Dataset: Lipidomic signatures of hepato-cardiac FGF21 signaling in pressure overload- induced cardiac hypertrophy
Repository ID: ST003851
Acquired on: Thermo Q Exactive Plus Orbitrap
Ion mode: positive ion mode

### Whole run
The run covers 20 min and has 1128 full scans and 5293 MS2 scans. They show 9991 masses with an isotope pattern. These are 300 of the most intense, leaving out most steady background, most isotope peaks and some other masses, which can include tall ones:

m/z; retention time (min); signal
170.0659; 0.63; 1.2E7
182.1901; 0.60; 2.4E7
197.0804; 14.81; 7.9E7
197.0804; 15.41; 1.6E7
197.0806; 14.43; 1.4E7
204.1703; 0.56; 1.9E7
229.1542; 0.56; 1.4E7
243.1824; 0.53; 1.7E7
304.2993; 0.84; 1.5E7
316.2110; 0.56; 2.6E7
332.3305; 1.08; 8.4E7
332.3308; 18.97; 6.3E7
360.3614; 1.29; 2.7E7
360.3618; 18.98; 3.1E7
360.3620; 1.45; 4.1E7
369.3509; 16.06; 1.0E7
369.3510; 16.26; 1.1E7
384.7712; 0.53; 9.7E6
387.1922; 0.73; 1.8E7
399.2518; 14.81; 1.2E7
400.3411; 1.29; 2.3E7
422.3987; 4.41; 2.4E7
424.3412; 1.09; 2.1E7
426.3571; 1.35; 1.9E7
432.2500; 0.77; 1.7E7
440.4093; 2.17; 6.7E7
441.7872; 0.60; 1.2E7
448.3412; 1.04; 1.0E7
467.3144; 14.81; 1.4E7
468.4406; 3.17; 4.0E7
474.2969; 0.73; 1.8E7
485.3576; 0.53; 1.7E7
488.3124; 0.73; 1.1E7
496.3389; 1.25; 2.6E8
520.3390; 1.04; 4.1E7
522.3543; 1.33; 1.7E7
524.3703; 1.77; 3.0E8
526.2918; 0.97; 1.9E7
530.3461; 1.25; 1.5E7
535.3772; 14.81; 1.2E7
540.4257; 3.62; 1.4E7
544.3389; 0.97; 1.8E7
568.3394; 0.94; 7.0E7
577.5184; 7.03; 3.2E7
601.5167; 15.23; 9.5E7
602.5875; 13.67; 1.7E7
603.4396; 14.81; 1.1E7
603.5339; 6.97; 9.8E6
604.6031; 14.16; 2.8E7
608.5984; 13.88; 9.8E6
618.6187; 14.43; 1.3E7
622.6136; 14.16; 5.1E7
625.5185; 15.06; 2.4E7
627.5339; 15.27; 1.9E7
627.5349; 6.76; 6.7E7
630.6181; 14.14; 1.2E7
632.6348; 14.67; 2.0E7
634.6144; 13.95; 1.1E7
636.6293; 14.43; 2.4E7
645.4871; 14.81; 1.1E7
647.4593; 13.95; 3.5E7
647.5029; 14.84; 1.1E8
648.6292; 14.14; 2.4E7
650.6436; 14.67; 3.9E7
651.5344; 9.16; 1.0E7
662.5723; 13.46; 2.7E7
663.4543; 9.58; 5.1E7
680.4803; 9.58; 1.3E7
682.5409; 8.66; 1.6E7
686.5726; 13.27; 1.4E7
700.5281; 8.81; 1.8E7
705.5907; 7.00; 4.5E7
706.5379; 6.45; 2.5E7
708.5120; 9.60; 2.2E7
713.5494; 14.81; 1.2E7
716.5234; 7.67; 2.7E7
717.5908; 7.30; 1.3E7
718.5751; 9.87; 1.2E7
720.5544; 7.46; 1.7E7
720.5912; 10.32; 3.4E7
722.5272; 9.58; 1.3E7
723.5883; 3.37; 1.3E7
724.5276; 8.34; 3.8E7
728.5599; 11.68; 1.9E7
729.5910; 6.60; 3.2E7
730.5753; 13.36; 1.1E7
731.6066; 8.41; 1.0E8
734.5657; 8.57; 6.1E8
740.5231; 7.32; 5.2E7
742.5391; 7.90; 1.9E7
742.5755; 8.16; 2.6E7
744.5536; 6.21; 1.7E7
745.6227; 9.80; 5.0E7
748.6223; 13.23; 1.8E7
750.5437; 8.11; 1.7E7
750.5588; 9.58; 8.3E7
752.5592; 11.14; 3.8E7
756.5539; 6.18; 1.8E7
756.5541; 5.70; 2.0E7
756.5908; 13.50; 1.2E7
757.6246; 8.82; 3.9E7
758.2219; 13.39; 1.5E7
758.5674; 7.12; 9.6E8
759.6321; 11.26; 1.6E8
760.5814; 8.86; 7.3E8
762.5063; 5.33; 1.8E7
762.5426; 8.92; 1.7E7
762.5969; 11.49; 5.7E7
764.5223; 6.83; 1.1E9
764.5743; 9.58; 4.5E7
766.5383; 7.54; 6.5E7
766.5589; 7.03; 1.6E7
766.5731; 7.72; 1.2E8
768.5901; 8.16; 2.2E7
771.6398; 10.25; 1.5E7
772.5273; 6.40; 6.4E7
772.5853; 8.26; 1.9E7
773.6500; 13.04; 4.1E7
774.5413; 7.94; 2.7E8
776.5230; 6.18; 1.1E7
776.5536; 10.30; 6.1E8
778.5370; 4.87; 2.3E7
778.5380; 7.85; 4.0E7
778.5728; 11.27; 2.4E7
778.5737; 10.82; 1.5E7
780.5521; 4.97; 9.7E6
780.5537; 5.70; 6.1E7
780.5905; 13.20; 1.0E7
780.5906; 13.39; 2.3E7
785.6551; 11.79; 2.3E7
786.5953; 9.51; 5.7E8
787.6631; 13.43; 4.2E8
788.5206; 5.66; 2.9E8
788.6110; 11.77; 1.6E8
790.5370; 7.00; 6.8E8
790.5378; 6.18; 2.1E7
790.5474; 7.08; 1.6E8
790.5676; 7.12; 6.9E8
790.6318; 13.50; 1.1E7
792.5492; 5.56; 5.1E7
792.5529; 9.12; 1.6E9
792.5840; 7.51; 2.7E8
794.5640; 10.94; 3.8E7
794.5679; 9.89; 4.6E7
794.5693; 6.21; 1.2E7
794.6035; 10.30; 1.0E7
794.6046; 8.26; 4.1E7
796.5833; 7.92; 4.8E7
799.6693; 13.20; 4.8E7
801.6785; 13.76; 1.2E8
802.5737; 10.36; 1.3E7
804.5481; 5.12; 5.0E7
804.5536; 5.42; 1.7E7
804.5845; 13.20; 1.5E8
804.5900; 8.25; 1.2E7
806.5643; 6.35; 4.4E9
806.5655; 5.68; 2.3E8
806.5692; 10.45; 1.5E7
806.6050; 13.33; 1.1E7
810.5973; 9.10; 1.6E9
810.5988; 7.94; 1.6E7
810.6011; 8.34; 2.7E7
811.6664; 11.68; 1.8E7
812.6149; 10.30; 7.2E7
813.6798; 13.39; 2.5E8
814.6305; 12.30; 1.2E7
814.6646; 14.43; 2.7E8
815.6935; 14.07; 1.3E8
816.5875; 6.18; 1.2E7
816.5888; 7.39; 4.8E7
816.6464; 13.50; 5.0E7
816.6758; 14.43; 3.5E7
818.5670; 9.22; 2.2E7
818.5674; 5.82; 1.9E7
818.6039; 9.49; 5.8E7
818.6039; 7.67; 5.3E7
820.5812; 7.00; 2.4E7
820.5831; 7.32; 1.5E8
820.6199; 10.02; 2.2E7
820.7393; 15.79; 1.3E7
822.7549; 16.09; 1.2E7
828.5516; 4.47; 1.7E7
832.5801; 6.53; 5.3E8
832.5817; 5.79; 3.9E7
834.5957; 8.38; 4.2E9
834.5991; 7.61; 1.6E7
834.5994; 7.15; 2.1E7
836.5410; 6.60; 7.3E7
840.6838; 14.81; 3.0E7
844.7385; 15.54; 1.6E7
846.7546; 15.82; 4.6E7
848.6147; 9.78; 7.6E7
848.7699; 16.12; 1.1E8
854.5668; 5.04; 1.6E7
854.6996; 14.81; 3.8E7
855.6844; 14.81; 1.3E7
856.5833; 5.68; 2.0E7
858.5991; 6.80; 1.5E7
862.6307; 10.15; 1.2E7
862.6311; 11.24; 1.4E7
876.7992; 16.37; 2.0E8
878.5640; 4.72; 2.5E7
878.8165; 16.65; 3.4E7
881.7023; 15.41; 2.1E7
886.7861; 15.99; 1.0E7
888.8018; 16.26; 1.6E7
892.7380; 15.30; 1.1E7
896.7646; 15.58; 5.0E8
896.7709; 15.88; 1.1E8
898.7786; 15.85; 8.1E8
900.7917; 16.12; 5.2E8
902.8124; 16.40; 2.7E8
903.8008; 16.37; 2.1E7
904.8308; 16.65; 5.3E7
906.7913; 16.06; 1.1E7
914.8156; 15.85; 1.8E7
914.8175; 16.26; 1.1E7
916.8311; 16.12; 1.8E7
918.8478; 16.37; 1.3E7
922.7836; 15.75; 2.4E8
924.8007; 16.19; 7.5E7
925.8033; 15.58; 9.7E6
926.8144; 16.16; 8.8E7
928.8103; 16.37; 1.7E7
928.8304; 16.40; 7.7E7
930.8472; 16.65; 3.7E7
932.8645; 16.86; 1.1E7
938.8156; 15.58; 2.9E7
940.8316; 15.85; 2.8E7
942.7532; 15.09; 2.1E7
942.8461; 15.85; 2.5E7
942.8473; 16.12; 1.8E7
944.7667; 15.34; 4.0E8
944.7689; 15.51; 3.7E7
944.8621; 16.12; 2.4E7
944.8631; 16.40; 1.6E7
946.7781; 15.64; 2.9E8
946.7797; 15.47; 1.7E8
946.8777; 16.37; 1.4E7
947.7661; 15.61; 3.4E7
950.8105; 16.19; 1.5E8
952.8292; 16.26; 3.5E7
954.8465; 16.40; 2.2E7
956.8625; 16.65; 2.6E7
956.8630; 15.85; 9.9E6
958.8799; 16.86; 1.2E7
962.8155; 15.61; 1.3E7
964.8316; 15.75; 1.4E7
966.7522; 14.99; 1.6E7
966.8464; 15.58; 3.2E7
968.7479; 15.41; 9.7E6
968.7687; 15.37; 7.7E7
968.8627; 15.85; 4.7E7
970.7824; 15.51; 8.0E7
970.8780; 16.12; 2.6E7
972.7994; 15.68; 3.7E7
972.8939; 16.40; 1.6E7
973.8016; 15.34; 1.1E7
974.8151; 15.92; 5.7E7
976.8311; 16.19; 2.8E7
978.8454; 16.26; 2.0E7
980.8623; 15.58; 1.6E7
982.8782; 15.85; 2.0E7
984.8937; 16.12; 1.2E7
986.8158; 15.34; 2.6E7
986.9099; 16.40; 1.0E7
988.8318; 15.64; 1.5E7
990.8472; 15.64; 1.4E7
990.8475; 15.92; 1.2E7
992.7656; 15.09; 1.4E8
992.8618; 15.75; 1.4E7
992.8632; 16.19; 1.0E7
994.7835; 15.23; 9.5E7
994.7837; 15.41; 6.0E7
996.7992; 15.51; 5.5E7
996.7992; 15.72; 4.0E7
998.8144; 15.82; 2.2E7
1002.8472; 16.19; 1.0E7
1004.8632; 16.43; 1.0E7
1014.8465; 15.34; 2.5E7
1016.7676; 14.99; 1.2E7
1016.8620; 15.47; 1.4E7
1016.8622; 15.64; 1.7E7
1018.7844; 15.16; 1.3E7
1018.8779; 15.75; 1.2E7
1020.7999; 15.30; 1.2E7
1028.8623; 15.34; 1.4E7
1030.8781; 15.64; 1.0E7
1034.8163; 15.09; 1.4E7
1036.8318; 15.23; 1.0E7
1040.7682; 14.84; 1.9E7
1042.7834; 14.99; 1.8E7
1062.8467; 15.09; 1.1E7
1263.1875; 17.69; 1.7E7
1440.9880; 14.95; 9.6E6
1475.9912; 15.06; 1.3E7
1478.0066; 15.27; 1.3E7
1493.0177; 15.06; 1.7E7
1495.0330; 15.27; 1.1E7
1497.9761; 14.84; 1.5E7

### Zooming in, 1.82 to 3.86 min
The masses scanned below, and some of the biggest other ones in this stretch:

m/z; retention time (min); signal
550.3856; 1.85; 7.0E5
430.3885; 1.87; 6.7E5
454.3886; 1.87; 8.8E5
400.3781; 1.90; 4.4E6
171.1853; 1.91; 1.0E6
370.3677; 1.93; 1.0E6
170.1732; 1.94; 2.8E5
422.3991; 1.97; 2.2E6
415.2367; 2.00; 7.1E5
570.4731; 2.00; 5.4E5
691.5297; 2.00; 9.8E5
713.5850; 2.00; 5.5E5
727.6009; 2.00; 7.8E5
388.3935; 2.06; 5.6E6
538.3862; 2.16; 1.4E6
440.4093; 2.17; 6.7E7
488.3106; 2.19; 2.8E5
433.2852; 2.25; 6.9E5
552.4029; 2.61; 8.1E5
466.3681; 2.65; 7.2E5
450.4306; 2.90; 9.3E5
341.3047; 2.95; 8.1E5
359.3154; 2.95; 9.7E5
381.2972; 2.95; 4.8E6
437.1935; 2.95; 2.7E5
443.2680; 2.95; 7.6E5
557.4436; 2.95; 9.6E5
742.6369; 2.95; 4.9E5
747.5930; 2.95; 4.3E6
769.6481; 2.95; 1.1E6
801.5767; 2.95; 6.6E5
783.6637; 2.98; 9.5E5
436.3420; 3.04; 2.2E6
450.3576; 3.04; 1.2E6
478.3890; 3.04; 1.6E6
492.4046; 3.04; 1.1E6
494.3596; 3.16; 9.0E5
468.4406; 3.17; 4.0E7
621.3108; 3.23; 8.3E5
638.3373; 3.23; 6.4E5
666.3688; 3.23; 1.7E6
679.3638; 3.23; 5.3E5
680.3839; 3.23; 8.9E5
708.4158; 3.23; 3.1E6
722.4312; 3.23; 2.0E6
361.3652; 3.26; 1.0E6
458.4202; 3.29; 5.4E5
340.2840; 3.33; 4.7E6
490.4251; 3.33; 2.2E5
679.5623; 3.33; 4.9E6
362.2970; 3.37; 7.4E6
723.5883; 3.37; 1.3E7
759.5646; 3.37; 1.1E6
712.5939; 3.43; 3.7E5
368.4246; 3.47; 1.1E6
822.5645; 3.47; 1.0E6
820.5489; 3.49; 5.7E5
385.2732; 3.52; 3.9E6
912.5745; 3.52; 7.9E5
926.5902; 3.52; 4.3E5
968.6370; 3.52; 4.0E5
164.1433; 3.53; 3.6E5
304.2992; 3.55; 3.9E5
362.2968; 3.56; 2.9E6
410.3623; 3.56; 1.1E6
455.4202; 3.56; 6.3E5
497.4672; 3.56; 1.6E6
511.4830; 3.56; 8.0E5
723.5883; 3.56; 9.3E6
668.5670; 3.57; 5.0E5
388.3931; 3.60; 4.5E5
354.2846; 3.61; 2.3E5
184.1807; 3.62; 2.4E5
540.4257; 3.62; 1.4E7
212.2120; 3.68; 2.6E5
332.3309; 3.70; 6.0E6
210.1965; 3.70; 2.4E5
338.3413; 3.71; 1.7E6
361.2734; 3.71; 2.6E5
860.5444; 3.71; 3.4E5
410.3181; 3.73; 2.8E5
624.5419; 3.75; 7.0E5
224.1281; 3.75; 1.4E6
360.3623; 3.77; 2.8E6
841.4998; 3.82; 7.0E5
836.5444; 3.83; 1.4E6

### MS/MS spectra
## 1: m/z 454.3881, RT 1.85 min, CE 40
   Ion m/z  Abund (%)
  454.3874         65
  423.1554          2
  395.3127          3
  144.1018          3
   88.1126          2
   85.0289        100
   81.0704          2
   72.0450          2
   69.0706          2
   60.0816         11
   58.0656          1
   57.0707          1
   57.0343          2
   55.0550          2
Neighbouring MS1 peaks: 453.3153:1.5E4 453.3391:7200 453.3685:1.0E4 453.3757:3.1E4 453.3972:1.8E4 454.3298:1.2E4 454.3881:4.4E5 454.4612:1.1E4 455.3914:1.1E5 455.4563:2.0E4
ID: Ion formula C27H52NO4+; adduct and structure open.
Assigned peaks: 454.3874 C27H52NO4+ (precursor); 85.0289 C4H5O2+; 60.0816 C3H10N+

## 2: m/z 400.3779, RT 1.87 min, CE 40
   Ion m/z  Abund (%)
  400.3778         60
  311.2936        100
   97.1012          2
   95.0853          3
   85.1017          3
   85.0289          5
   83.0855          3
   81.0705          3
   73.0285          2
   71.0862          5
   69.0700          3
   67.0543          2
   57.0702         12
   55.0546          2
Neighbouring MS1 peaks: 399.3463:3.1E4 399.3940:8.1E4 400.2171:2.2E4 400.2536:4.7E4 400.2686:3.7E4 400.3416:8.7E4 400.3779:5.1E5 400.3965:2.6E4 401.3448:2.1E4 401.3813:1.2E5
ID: Likely formula C24H50NO3 ([M]+, ion C24H50NO3+).
Assigned peaks: 400.3778 C24H50NO3+ (precursor); 311.2936 C20H39O2+ loss of C4H11NO; 85.0289 C4H5O2+; 71.0862 C5H11+; 57.0702 C4H9+
Ranked candidates for C24H50NO3 [M]+: 2-hydroxyethyl-dimethyl-(2-octadecanoyloxyethyl)azanium, CCCCCCCCCCCCCCCCCC(=O)OCC[N+](C)(C)CCO (0.49); none of these (0.51)

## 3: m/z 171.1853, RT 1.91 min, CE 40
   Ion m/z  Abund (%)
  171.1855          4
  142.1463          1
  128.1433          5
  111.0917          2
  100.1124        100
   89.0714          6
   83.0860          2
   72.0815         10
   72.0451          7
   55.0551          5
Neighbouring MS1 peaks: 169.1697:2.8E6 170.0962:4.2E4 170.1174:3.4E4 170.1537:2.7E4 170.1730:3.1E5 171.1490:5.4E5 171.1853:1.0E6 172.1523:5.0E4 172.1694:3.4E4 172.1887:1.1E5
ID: Likely formula C10H22N2 ([M+H]+, ion C10H23N2+).
Assigned peaks: 171.1855 C10H23N2+ (precursor); 128.1433 C8H18N+ loss of C2H5N; 100.1124 C6H14N+ loss of C4H9N; 72.0815 C4H10N+ loss of C6H13N; 55.0551 C4H7+ loss of C6H16N2

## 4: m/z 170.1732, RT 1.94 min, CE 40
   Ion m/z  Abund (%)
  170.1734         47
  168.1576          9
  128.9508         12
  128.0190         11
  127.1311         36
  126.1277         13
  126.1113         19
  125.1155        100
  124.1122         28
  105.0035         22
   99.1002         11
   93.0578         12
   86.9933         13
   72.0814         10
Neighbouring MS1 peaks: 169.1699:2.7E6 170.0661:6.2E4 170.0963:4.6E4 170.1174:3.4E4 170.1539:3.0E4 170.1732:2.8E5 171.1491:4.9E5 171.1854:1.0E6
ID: Ion formula C10H21N2+; adduct and structure open. The selected precursor is its M+1 isotope peak.

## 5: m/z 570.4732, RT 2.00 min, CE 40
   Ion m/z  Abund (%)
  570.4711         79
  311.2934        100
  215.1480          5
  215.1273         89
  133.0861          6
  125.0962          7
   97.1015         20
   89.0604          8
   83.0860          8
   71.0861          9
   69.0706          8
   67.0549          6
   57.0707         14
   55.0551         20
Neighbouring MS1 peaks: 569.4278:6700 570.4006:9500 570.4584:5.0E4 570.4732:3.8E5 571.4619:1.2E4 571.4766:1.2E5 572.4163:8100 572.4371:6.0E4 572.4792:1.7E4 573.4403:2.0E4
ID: Ion formula probably C33H64NO6+. The call may need more than this one scan.
Assigned peaks: 570.4711 C33H64NO6+ (precursor); 215.1273 C11H19O4+; 125.0962 C8H13O+; 97.1015 C7H13+; 83.0860 C6H11+; 71.0861 C5H11+; 69.0706 C5H9+; 67.0549 C5H7+; 57.0707 C4H9+; 55.0551 C4H7+

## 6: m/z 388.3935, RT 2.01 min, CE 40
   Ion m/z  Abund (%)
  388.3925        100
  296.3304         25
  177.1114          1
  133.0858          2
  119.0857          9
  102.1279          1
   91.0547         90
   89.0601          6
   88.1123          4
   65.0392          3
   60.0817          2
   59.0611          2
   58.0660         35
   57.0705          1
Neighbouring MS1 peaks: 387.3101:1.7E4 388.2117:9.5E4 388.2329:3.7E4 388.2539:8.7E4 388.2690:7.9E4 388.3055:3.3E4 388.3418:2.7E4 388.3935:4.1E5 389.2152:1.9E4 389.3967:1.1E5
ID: Putatively N-Benzyldimethylstearyl ammonium (C27H50N, [M]+): CCCCCCCCCCCCCCCCCC[N+](C)(C)Cc1ccccc1 Branching and double-bond position are not determined by this spectrum.
Assigned peaks: 388.3925 C27H50N+ (precursor); 296.3304 C20H42N+ loss of C7H8; 91.0547 C7H7+; 65.0392 C5H5+; 58.0660 C3H8N+; 57.0705 C4H9+

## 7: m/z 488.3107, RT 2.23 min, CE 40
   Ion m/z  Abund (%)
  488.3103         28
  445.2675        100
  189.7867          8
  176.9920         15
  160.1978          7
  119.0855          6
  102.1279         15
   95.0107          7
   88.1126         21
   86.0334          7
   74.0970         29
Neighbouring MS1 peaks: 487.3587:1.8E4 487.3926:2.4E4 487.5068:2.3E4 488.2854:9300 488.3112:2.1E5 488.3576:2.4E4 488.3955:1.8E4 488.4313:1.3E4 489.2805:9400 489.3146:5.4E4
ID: Tentatively the lipid LPE O-18:1 (C23H48NO6P, [M+Na]+).
Assigned peaks: 488.3103 C23H48NNaO6P+ (precursor); 445.2675 C21H43NaO6P+ loss of C2H5N; 176.9920 C3H7NaO5P+; 119.0855 C9H11+; 102.1279 C6H16N+; 95.0107 C3H4NaO2+; 88.1126 C5H14N+; 74.0970 C4H12N+

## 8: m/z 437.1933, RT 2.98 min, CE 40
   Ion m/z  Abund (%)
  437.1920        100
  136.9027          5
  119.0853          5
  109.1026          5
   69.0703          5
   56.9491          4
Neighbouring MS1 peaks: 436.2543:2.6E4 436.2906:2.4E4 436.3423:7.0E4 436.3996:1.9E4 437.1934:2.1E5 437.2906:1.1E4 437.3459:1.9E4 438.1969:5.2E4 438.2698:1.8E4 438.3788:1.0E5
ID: Ion formula probably C24H30NaO6+.

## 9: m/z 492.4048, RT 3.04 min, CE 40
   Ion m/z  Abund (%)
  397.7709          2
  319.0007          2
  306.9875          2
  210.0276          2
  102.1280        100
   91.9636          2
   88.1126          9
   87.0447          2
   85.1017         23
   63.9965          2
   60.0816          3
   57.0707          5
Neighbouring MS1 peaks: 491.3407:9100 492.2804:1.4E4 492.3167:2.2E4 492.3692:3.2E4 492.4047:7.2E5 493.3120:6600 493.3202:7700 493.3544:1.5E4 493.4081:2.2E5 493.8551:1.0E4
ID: Ion formula probably C30H54NO4+.
Assigned peaks: 85.1017 C6H13+; 57.0707 C4H9+

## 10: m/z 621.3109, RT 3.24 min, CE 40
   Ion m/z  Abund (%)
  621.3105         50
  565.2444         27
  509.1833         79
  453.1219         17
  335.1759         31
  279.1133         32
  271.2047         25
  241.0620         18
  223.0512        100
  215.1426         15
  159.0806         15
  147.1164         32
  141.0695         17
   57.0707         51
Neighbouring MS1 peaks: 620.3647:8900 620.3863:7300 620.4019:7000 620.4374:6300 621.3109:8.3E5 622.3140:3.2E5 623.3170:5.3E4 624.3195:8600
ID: Likely formula C33H50O7P2 ([M+H]+, ion C33H51O7P2+).
Assigned peaks: 621.3105 C33H51O7P2+ (precursor); 453.1219 C21H27O7P2+ loss of C12H24; 335.1759 C12H33O6P2+; 279.1133 C8H25O6P2+; 241.0620 C11H14O4P+; 215.1426 C15H19O+; 159.0806 C11H11O+; 147.1164 C11H15+; 141.0695 C11H9+; 57.0707 C4H9+

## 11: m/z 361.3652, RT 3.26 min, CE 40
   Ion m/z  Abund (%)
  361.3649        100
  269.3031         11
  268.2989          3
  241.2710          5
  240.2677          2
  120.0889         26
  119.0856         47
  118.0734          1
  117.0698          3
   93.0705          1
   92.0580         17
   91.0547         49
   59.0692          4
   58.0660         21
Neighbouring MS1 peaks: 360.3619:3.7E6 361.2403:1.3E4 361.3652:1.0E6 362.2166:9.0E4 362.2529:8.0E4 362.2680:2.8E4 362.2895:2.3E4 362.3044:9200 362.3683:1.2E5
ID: Likely formula C25H46N ([M]+, ion C25H46N+). The selected precursor is its M+1 isotope peak.

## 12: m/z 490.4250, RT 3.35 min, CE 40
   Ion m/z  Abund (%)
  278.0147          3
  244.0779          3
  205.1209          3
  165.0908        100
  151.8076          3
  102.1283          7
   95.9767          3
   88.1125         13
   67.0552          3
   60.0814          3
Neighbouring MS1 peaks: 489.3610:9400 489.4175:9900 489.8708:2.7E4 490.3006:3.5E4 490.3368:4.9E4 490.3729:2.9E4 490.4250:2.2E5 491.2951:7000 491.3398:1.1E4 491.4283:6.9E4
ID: Likely formula C31H55NO3 ([M+H]+, ion C31H56NO3+).
Assigned peaks: 165.0908 C10H13O2+; 102.1283 C6H16N+; 88.1125 C5H14N+

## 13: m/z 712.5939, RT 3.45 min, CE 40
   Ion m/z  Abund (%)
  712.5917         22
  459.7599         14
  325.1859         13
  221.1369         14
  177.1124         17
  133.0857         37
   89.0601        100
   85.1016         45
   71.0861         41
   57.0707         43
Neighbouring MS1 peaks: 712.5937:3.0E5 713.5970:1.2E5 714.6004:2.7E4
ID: Likely formula C38H78O10 ([M+NH4]+, ion C38H82NO10+).
Assigned peaks: 712.5917 C38H82NO10+ (precursor); 325.1859 C14H29O8+; 85.1016 C6H13+; 71.0861 C5H11+; 57.0707 C4H9+
Ranked candidates for C38H78O10 [M+NH4]+: CCCCCCCCCCCCCCCCCCCCOCCOCCOCCOCCOCCOCCOCCOCCOCCO (in silico) (0.14); CCCCCCCCCCCCCCCCCCOCCOCCOCCOCCOCCOCCOCCOCCOCCOCC (0.05); CCCCCCCCCCCCCCCCCCOCC(C)OCC(C)OCCOCCOCCOCCOCCOCCOCCO (in silico) (0.03); none of these (0.78)

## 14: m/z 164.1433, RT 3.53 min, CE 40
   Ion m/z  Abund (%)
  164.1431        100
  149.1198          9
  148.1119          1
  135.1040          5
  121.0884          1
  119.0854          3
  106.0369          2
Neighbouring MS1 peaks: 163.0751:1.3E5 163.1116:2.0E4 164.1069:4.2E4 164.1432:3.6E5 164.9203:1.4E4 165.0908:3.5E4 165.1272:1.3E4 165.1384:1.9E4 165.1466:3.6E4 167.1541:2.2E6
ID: Likely formula C11H17N ([M+H]+, ion C11H18N+).
Assigned peaks: 164.1431 C11H18N+ (precursor); 149.1198 C10H15N+•; 148.1119 C10H14N+ loss of CH4; 135.1040 C9H13N+•; 121.0884 C8H11N+•; 119.0854 C9H11+ loss of C2H7N

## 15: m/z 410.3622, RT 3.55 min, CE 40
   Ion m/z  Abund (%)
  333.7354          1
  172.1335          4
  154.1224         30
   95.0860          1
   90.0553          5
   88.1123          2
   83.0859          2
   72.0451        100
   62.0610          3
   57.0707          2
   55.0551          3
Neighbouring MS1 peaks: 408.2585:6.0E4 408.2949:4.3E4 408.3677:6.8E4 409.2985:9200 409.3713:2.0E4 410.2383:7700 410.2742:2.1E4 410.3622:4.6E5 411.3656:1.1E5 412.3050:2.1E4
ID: Likely formula C25H47NO3 ([M+H]+, ion C25H48NO3+).
Assigned peaks: 154.1224 C9H16NO+; 90.0553 C3H8NO2+; 72.0451 C3H6NO+

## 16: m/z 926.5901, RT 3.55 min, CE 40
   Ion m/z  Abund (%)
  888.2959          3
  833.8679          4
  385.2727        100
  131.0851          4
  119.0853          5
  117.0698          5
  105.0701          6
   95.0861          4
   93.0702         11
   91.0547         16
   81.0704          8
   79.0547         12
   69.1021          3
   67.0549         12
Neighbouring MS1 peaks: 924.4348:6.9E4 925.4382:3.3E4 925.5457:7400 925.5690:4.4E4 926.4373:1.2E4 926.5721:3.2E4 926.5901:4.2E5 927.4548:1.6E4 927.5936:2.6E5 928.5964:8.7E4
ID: Small ions: 119.0853 C9H11+, 105.0701 C8H9+, 93.0702 C7H9+, 91.0547 C7H7+, 81.0704 C6H9+, 79.0547 C6H7+, 67.0549 C5H7+. Commonly read as 91.0547 (benzyl or tropylium), though other structures fit.

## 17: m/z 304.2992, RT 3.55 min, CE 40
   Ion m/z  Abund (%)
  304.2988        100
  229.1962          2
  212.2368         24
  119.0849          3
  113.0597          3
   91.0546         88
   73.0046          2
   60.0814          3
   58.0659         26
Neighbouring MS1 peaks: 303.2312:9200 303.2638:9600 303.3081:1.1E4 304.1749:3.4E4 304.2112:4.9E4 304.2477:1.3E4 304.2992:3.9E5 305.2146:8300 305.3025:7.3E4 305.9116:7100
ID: [M]+ of C21H38N: Benzododecinium, CCCCCCCCCCCC[N+](C)(C)Cc1ccccc1, or an isomer much like it. Class: Benzene and substituted derivatives.
Assigned peaks: 304.2988 C21H38N+ (precursor); 212.2368 C14H30N+ loss of C7H8; 91.0546 C7H7+; 58.0659 C3H8N+

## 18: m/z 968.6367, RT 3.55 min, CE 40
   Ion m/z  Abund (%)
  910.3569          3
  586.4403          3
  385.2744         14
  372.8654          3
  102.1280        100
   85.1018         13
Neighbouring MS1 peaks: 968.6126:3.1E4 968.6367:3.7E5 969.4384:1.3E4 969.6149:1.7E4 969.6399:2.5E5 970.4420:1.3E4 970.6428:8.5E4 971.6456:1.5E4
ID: Small ions: 102.1280 C6H16N+, 85.1018 C6H13+.

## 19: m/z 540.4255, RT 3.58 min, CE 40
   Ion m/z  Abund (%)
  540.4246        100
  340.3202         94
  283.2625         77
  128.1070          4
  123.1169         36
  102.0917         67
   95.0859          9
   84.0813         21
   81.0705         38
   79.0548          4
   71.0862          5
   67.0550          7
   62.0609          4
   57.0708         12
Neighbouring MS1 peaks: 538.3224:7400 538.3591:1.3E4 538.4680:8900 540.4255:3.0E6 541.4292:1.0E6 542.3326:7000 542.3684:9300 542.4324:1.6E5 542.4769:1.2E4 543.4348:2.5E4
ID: Likely formula C31H57NO6 ([M+H]+, ion C31H58NO6+).
Assigned peaks: 540.4246 C31H58NO6+ (precursor); 340.3202 C21H42NO2+; 283.2625 C18H35O2+; 128.1070 C7H14NO+; 123.1169 C9H15+; 102.0917 C5H12NO+; 95.0859 C7H11+; 84.0813 C5H10N+; 81.0705 C6H9+; 79.0548 C6H7+; 71.0862 C5H11+; 67.0550 C5H7+; 62.0609 C2H8NO+; 57.0708 C4H9+
Ranked candidates for C31H57NO6 [M+H]+: CCCCCCCCCCCCCCCC(=O)OCCN1C(C)(C)CC(OC(=O)CCC(=O)O)CC1(C)C (in silico) (0.23); none of these (0.77)

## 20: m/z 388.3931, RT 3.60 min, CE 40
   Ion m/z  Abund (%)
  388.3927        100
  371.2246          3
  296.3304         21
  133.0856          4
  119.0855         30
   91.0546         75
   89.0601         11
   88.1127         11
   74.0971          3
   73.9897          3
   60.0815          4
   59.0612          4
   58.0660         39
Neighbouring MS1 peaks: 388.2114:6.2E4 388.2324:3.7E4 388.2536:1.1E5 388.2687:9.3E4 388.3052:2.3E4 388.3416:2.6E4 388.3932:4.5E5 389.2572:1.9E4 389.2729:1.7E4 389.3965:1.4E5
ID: Ion formula C27H50N+; adduct and structure open.
Assigned peaks: 388.3927 C27H50N+ (precursor); 296.3304 C20H42N+ loss of C7H8; 119.0855 C9H11+; 91.0546 C7H7+; 88.1127 C5H14N+; 74.0971 C4H12N+; 60.0815 C3H10N+; 58.0660 C3H8N+

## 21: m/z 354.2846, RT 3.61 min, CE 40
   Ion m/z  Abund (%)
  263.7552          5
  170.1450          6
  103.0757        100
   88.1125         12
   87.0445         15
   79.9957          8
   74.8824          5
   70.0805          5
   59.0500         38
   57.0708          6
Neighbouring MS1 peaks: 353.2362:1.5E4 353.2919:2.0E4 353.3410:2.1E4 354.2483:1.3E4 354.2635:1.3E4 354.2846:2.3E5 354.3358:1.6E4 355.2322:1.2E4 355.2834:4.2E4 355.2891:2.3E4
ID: Likely formula C17H36O6 ([M+NH4]+, ion C17H40NO6+).
Assigned peaks: 103.0757 C5H11O2+; 87.0445 C4H7O2+; 59.0500 C3H7O+; 57.0708 C4H9+
Ranked candidates for C17H36O6 [M+NH4]+: CCCCOCCOCCOCOCCOCCOCCCC (0.28); none of these (0.72)

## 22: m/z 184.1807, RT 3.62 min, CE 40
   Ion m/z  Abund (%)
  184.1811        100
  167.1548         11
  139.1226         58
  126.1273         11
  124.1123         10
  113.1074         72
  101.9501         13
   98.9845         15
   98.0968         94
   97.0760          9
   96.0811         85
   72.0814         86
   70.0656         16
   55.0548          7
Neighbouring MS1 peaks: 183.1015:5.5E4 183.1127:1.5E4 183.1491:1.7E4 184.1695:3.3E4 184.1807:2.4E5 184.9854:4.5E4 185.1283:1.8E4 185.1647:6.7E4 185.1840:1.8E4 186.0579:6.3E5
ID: Ion formula C10H22N3+; adduct and structure open.
Assigned peaks: 184.1811 C10H22N3+ (precursor); 167.1548 C10H19N2+ loss of NH3; 139.1226 C8H15N2+ loss of C2H7N; 126.1273 C8H16N+ loss of C2H6N2; 124.1123 C8H14N+ loss of C2H8N2; 113.1074 C6H13N2+ loss of C4H9N; 98.0968 C6H12N+ loss of C4H10N2; 97.0760 C5H9N2+ loss of C5H13N; 96.0811 C6H10N+ loss of C4H12N2; 72.0814 C4H10N+ loss of C6H12N2; 70.0656 C4H8N+ loss of C6H14N2; 55.0548 C4H7+ loss of C6H15N3
Ranked candidates for C10H21N3 [M+H]+: N'-(3,4,5,6-tetrahydro-2H-azepin-7-yl)butane-1,4-diamine, NCCCCNC1=NCCCCC1 (0.21); none of these (0.79)

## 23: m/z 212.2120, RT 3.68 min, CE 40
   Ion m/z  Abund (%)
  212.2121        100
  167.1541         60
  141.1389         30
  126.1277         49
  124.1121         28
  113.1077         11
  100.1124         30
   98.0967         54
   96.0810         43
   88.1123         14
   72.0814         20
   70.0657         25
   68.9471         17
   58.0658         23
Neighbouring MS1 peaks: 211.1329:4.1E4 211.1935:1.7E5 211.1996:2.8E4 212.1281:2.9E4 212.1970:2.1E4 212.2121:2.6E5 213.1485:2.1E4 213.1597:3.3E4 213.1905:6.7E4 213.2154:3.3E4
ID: Ion formula C12H26N3+; adduct and structure open. Another ion of the same compound would help confirm this.
Assigned peaks: 212.2121 C12H26N3+ (precursor); 167.1541 C10H19N2+ loss of C2H7N; 141.1389 C8H17N2+ loss of C4H9N; 126.1277 C8H16N+ loss of C4H10N2; 124.1121 C8H14N+ loss of C4H12N2; 113.1077 C6H13N2+ loss of C6H13N; 100.1124 C6H14N+ loss of C6H12N2; 98.0967 C6H12N+ loss of C6H14N2; 96.0810 C6H10N+ loss of C6H16N2; 88.1123 C5H14N+ loss of C7H12N2; 72.0814 C4H10N+ loss of C8H16N2; 70.0657 C4H8N+ loss of C8H18N2; 58.0658 C3H8N+ loss of C9H18N2

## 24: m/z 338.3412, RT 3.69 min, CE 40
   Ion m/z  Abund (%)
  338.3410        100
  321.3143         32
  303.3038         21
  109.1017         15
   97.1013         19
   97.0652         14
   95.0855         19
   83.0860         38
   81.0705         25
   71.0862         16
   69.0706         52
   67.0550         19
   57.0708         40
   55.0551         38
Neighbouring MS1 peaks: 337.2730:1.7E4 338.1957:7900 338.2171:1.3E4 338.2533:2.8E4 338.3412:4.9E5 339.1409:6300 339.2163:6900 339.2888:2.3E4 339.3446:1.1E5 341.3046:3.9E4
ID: Likely formula C22H43NO ([M+H]+, ion C22H44NO+).
Assigned peaks: 338.3410 C22H44NO+ (precursor); 321.3143 C22H41O+ loss of NH3; 303.3038 C22H39+ loss of H2O + NH3; 109.1017 C8H13+; 97.1013 C7H13+; 97.0652 C6H9O+; 95.0855 C7H11+; 83.0860 C6H11+; 81.0705 C6H9+; 71.0862 C5H11+; 69.0706 C5H9+; 67.0550 C5H7+; 57.0708 C4H9+; 55.0551 C4H7+

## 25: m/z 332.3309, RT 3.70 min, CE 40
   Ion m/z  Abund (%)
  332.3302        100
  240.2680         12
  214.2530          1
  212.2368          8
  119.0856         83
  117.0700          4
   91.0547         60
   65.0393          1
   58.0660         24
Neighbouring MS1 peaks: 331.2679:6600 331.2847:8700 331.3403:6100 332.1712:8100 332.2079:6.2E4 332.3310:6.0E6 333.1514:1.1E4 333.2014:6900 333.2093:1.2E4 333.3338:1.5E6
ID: Ion formula probably C23H42N+.
Assigned peaks: 332.3302 C23H42N+ (precursor); 240.2680 C16H34N+ loss of C7H8; 212.2368 C14H30N+ loss of C9H12; 119.0856 C9H11+; 117.0700 C9H9+; 91.0547 C7H7+; 58.0660 C3H8N+
Ranked candidates for C23H42N [M]+: dodecyl-[(4-ethylphenyl)methyl]-dimethylazanium, CCCCCCCCCCCC[N+](C)(C)Cc1ccc(CC)cc1 (0.27); Benzyl-dimethyl-tetradecylammonium, CCCCCCCCCCCCCC[N+](C)(C)Cc1ccccc1 (0.08); dodecyl-dimethyl-(1-phenylpropan-2-yl)azanium, CCCCCCCCCCCC[N+](C)(C)C(C)Cc1ccccc1 (0.06); none of these (0.59)

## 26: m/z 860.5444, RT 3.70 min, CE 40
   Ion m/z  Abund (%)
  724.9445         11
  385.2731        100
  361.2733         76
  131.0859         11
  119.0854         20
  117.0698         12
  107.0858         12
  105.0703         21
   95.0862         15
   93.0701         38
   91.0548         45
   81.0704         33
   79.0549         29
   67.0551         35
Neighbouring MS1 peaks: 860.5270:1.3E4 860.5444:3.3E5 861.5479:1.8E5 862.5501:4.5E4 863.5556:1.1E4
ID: Likely formula C48H78NO10P ([M+H]+, ion C48H79NO10P+).
Assigned peaks: 361.2733 C23H37O3+; 131.0859 C10H11+; 119.0854 C9H11+; 117.0698 C9H9+; 107.0858 C8H11+; 105.0703 C8H9+; 95.0862 C7H11+; 93.0701 C7H9+; 91.0548 C7H7+; 81.0704 C6H9+; 79.0549 C6H7+; 67.0551 C5H7+

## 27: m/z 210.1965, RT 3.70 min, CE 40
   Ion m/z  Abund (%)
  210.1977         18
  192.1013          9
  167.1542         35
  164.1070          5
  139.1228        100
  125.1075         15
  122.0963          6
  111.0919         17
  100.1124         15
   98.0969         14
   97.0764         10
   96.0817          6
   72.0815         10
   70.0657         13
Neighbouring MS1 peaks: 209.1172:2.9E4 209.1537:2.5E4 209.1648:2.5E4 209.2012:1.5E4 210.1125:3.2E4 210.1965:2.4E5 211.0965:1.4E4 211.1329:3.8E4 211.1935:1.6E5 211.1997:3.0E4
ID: Ion formula C12H24N3+; adduct and structure open.
Assigned peaks: 210.1977 C12H24N3+ (precursor); 167.1542 C10H19N2+ loss of C2H5N; 139.1228 C8H15N2+ loss of C4H9N; 125.1075 C7H13N2+ loss of C5H11N; 122.0963 C8H12N+ loss of C4H12N2; 111.0919 C6H11N2+ loss of C6H13N; 100.1124 C6H14N+ loss of C6H10N2; 98.0969 C6H12N+ loss of C6H12N2; 97.0764 C5H9N2+ loss of C7H15N; 96.0817 C6H10N+ loss of C6H14N2; 72.0815 C4H10N+ loss of C8H14N2; 70.0657 C4H8N+ loss of C8H16N2

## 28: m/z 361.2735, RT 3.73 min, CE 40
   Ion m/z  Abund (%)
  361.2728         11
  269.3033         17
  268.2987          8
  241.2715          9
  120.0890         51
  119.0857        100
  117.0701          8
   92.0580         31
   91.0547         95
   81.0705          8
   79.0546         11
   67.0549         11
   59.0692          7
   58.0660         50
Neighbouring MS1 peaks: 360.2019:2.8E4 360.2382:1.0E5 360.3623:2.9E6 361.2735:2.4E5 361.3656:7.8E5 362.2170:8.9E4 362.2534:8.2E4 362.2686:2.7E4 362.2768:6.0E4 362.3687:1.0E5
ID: Ion formula C23H37O3+; adduct and structure open.
Assigned peaks: 361.2728 C23H37O3+ (precursor); 119.0857 C9H11+; 117.0701 C9H9+; 91.0547 C7H7+; 81.0705 C6H9+; 79.0546 C6H7+; 67.0549 C5H7+

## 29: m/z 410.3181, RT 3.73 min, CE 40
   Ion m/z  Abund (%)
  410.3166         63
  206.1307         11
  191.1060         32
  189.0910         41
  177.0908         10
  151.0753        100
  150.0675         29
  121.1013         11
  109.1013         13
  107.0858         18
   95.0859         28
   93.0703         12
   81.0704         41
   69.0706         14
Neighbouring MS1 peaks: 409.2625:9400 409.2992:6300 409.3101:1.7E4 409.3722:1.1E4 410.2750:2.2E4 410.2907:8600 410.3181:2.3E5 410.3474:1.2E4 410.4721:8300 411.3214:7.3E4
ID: Level 4: C28H42O2+.
Assigned peaks: 410.3166 C28H42O2+ (precursor); 206.1307 C13H18O2+•; 191.1060 C12H15O2+; 189.0910 C12H13O2+; 177.0908 C11H13O2+; 151.0753 C9H11O2+; 150.0675 C9H10O2+•; 121.1013 C9H13+; 109.1013 C8H13+; 107.0858 C8H11+; 95.0859 C7H11+; 93.0703 C7H9+; 81.0704 C6H9+; 69.0706 C5H9+

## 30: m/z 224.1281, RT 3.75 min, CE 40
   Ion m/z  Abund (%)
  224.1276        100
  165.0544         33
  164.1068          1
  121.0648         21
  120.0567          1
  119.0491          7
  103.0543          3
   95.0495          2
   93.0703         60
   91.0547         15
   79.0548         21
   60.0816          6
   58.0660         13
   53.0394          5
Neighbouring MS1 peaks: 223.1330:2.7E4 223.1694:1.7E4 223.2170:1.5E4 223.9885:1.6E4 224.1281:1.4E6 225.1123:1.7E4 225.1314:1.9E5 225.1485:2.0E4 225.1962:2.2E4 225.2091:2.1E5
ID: Ion formula C12H18NO3+; adduct and structure open.
Assigned peaks: 224.1276 C12H18NO3+ (precursor); 165.0544 C9H9O3+ loss of C3H9N; 121.0648 C8H9O+ loss of C4H9NO2; 119.0491 C8H7O+ loss of C4H11NO2; 103.0543 C8H7+ loss of C4H11NO3; 93.0703 C7H9+ loss of C5H9NO3; 91.0547 C7H7+ loss of C5H11NO3; 79.0548 C6H7+ loss of C6H11NO3; 60.0816 C3H10N+ loss of C9H8O3; 58.0660 C3H8N+ loss of C9H10O3; 53.0394 C4H5+ loss of C8H13NO3
Ranked candidates for C12H18NO3 [M]+: tyrosine betaine, C[N+](C)(C)C(Cc1ccc(O)cc1)C(=O)O (0.10); C[N+](C)(C)CC(OC(=O)O)c1ccccc1 (in silico) (0.05); none of these (0.85)

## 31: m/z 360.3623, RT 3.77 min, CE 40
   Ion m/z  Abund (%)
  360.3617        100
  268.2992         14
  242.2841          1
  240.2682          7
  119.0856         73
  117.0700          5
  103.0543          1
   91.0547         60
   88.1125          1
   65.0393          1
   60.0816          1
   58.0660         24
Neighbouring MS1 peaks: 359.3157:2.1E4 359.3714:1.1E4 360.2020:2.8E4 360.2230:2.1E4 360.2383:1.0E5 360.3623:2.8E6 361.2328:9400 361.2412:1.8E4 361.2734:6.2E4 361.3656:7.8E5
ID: Likely formula C25H46N ([M]+, ion C25H46N+).
Assigned peaks: 360.3617 C25H46N+ (precursor); 268.2992 C18H38N+ loss of C7H8; 240.2682 C16H34N+ loss of C9H12; 119.0856 C9H11+; 117.0700 C9H9+; 91.0547 C7H7+; 58.0660 C3H8N+
Ranked candidates for C25H46N [M]+: (4-ethylphenyl)methyl-dimethyl-tetradecylazanium, CCCCCCCCCCCCCC[N+](C)(C)Cc1ccc(CC)cc1 (0.49); Cetalkonium, CCCCCCCCCCCCCCCC[N+](C)(C)Cc1ccccc1 (0.13); none of these (0.38)

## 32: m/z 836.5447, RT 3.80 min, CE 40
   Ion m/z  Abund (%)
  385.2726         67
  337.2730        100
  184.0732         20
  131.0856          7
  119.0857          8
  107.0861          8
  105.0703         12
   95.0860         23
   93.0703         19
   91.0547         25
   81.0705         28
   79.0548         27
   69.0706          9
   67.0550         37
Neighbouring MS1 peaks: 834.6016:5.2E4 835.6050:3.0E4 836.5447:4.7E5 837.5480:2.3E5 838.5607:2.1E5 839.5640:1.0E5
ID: Likely formula C46H78NO10P ([M+H]+, ion C46H79NO10P+).
Assigned peaks: 337.2730 C21H37O3+; 184.0732 C5H15NO4P+; 131.0856 C10H11+; 119.0857 C9H11+; 107.0861 C8H11+; 105.0703 C8H9+; 95.0860 C7H11+; 93.0703 C7H9+; 91.0547 C7H7+; 81.0705 C6H9+; 79.0548 C6H7+; 69.0706 C5H9+; 67.0550 C5H7+

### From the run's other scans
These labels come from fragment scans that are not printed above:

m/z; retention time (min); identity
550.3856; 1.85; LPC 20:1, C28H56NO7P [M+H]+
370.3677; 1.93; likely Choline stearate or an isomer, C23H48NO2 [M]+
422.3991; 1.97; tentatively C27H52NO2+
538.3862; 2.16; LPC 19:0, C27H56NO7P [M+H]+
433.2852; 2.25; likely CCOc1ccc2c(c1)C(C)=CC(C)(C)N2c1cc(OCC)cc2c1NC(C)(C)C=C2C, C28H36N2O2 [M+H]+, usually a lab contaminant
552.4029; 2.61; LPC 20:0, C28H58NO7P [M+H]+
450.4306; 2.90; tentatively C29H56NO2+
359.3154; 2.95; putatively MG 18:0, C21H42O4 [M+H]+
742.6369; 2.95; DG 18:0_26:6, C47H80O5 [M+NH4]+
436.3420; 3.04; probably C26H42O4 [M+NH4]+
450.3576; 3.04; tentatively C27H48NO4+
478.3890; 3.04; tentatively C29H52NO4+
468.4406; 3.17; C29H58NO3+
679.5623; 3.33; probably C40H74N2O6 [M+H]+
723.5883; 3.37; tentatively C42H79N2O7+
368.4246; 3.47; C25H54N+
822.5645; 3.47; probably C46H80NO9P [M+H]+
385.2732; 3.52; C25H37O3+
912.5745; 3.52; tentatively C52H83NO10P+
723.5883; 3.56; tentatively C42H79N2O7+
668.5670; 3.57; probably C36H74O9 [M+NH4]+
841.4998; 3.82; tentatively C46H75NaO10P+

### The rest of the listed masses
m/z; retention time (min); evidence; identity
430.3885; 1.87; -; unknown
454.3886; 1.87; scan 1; C27H52NO4+
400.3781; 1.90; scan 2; probably C24H50NO3 [M]+
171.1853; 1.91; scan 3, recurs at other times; probably C10H22N2 [M+H]+ (perhaps background, or a peak's tail)
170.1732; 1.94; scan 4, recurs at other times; perhaps an isotope peak of C10H21N2+ (perhaps background, or a peak's tail)
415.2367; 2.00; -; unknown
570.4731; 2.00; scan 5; tentatively C33H64NO6+
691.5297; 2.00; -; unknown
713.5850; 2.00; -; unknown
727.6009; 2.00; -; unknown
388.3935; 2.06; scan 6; putatively N-Benzyldimethylstearyl ammonium or an isomer, C27H50N [M]+, usually a lab contaminant
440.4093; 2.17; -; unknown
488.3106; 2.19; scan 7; tentatively LPE O-18:1, C23H48NO6P [M+Na]+
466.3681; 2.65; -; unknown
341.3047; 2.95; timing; probably [M+H-H2O]+ of the molecule that gives 359.3154 (putatively MG 18:0)
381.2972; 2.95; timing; probably [M+Na]+ of the molecule that gives 359.3154 (putatively MG 18:0)
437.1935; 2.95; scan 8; tentatively C24H30NaO6+
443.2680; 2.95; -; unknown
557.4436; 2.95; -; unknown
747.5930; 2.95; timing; probably [M+Na]+ of the molecule that gives 742.6369 (DG 18:0_26:6)
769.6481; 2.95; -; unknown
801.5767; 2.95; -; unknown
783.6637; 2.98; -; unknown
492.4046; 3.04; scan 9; tentatively C30H54NO4+
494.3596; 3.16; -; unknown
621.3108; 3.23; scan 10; probably C33H50O7P2 [M+H]+
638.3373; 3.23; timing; probably [M+NH4]+ of the molecule that gives 621.3108 (C33H50O7P2)
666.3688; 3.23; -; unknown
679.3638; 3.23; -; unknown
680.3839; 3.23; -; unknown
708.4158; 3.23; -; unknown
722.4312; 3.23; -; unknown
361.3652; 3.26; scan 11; perhaps an isotope peak of C25H46N+
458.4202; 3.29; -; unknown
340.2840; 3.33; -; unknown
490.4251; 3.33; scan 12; probably C31H55NO3 [M+H]+
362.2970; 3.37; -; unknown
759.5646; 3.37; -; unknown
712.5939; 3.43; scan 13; probably C38H78O10 [M+NH4]+
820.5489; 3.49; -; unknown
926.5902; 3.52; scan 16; unknown
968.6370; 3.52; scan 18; unknown
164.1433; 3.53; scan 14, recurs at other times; probably C11H17N [M+H]+ (perhaps background, or a peak's tail)
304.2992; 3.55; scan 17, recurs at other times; Benzododecinium or an isomer, C21H38N [M]+, usually a lab contaminant (perhaps background, or a peak's tail)
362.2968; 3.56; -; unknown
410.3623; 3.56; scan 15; probably C25H47NO3 [M+H]+
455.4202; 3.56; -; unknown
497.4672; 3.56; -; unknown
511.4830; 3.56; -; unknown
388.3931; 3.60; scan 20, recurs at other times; C27H50N+ (perhaps background, or a peak's tail)
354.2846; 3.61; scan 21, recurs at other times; probably C17H36O6 [M+NH4]+ (perhaps background, or a peak's tail)
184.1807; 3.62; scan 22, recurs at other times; C10H22N3+ (perhaps background, or a peak's tail)
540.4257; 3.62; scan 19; probably C31H57NO6 [M+H]+
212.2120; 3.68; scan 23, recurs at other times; probably C12H26N3+ (perhaps background, or a peak's tail)
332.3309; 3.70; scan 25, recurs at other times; tentatively C23H42N+ (perhaps background, or a peak's tail)
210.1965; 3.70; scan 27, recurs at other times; C12H24N3+ (perhaps background, or a peak's tail)
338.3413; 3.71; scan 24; probably C22H43NO [M+H]+
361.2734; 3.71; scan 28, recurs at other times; C23H37O3+ (perhaps background, or a peak's tail)
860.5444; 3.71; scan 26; probably C48H78NO10P [M+H]+
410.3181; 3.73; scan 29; C28H42O2+
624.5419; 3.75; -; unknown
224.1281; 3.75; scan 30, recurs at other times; C12H18NO3+ (perhaps background, or a peak's tail)
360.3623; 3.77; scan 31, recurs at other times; probably C25H46N [M]+ (perhaps background, or a peak's tail)
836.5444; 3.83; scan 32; probably C46H78NO10P [M+H]+

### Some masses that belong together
- At 2.95 min, 3 masses probably come from one molecule, putatively MG 18:0 (C21H42O4): 359.3154 [M+H]+, 381.2972 [M+Na]+ and 341.3047 [M+H-H2O]+.
- At 2.95 min, 2 masses probably come from one molecule, DG 18:0_26:6 (C47H80O5): 742.6369 [M+NH4]+ and 747.5930 [M+Na]+.
- At 3.23 min, 2 masses probably come from one molecule, C33H50O7P2: 621.3108 [M+H]+ and 638.3373 [M+NH4]+.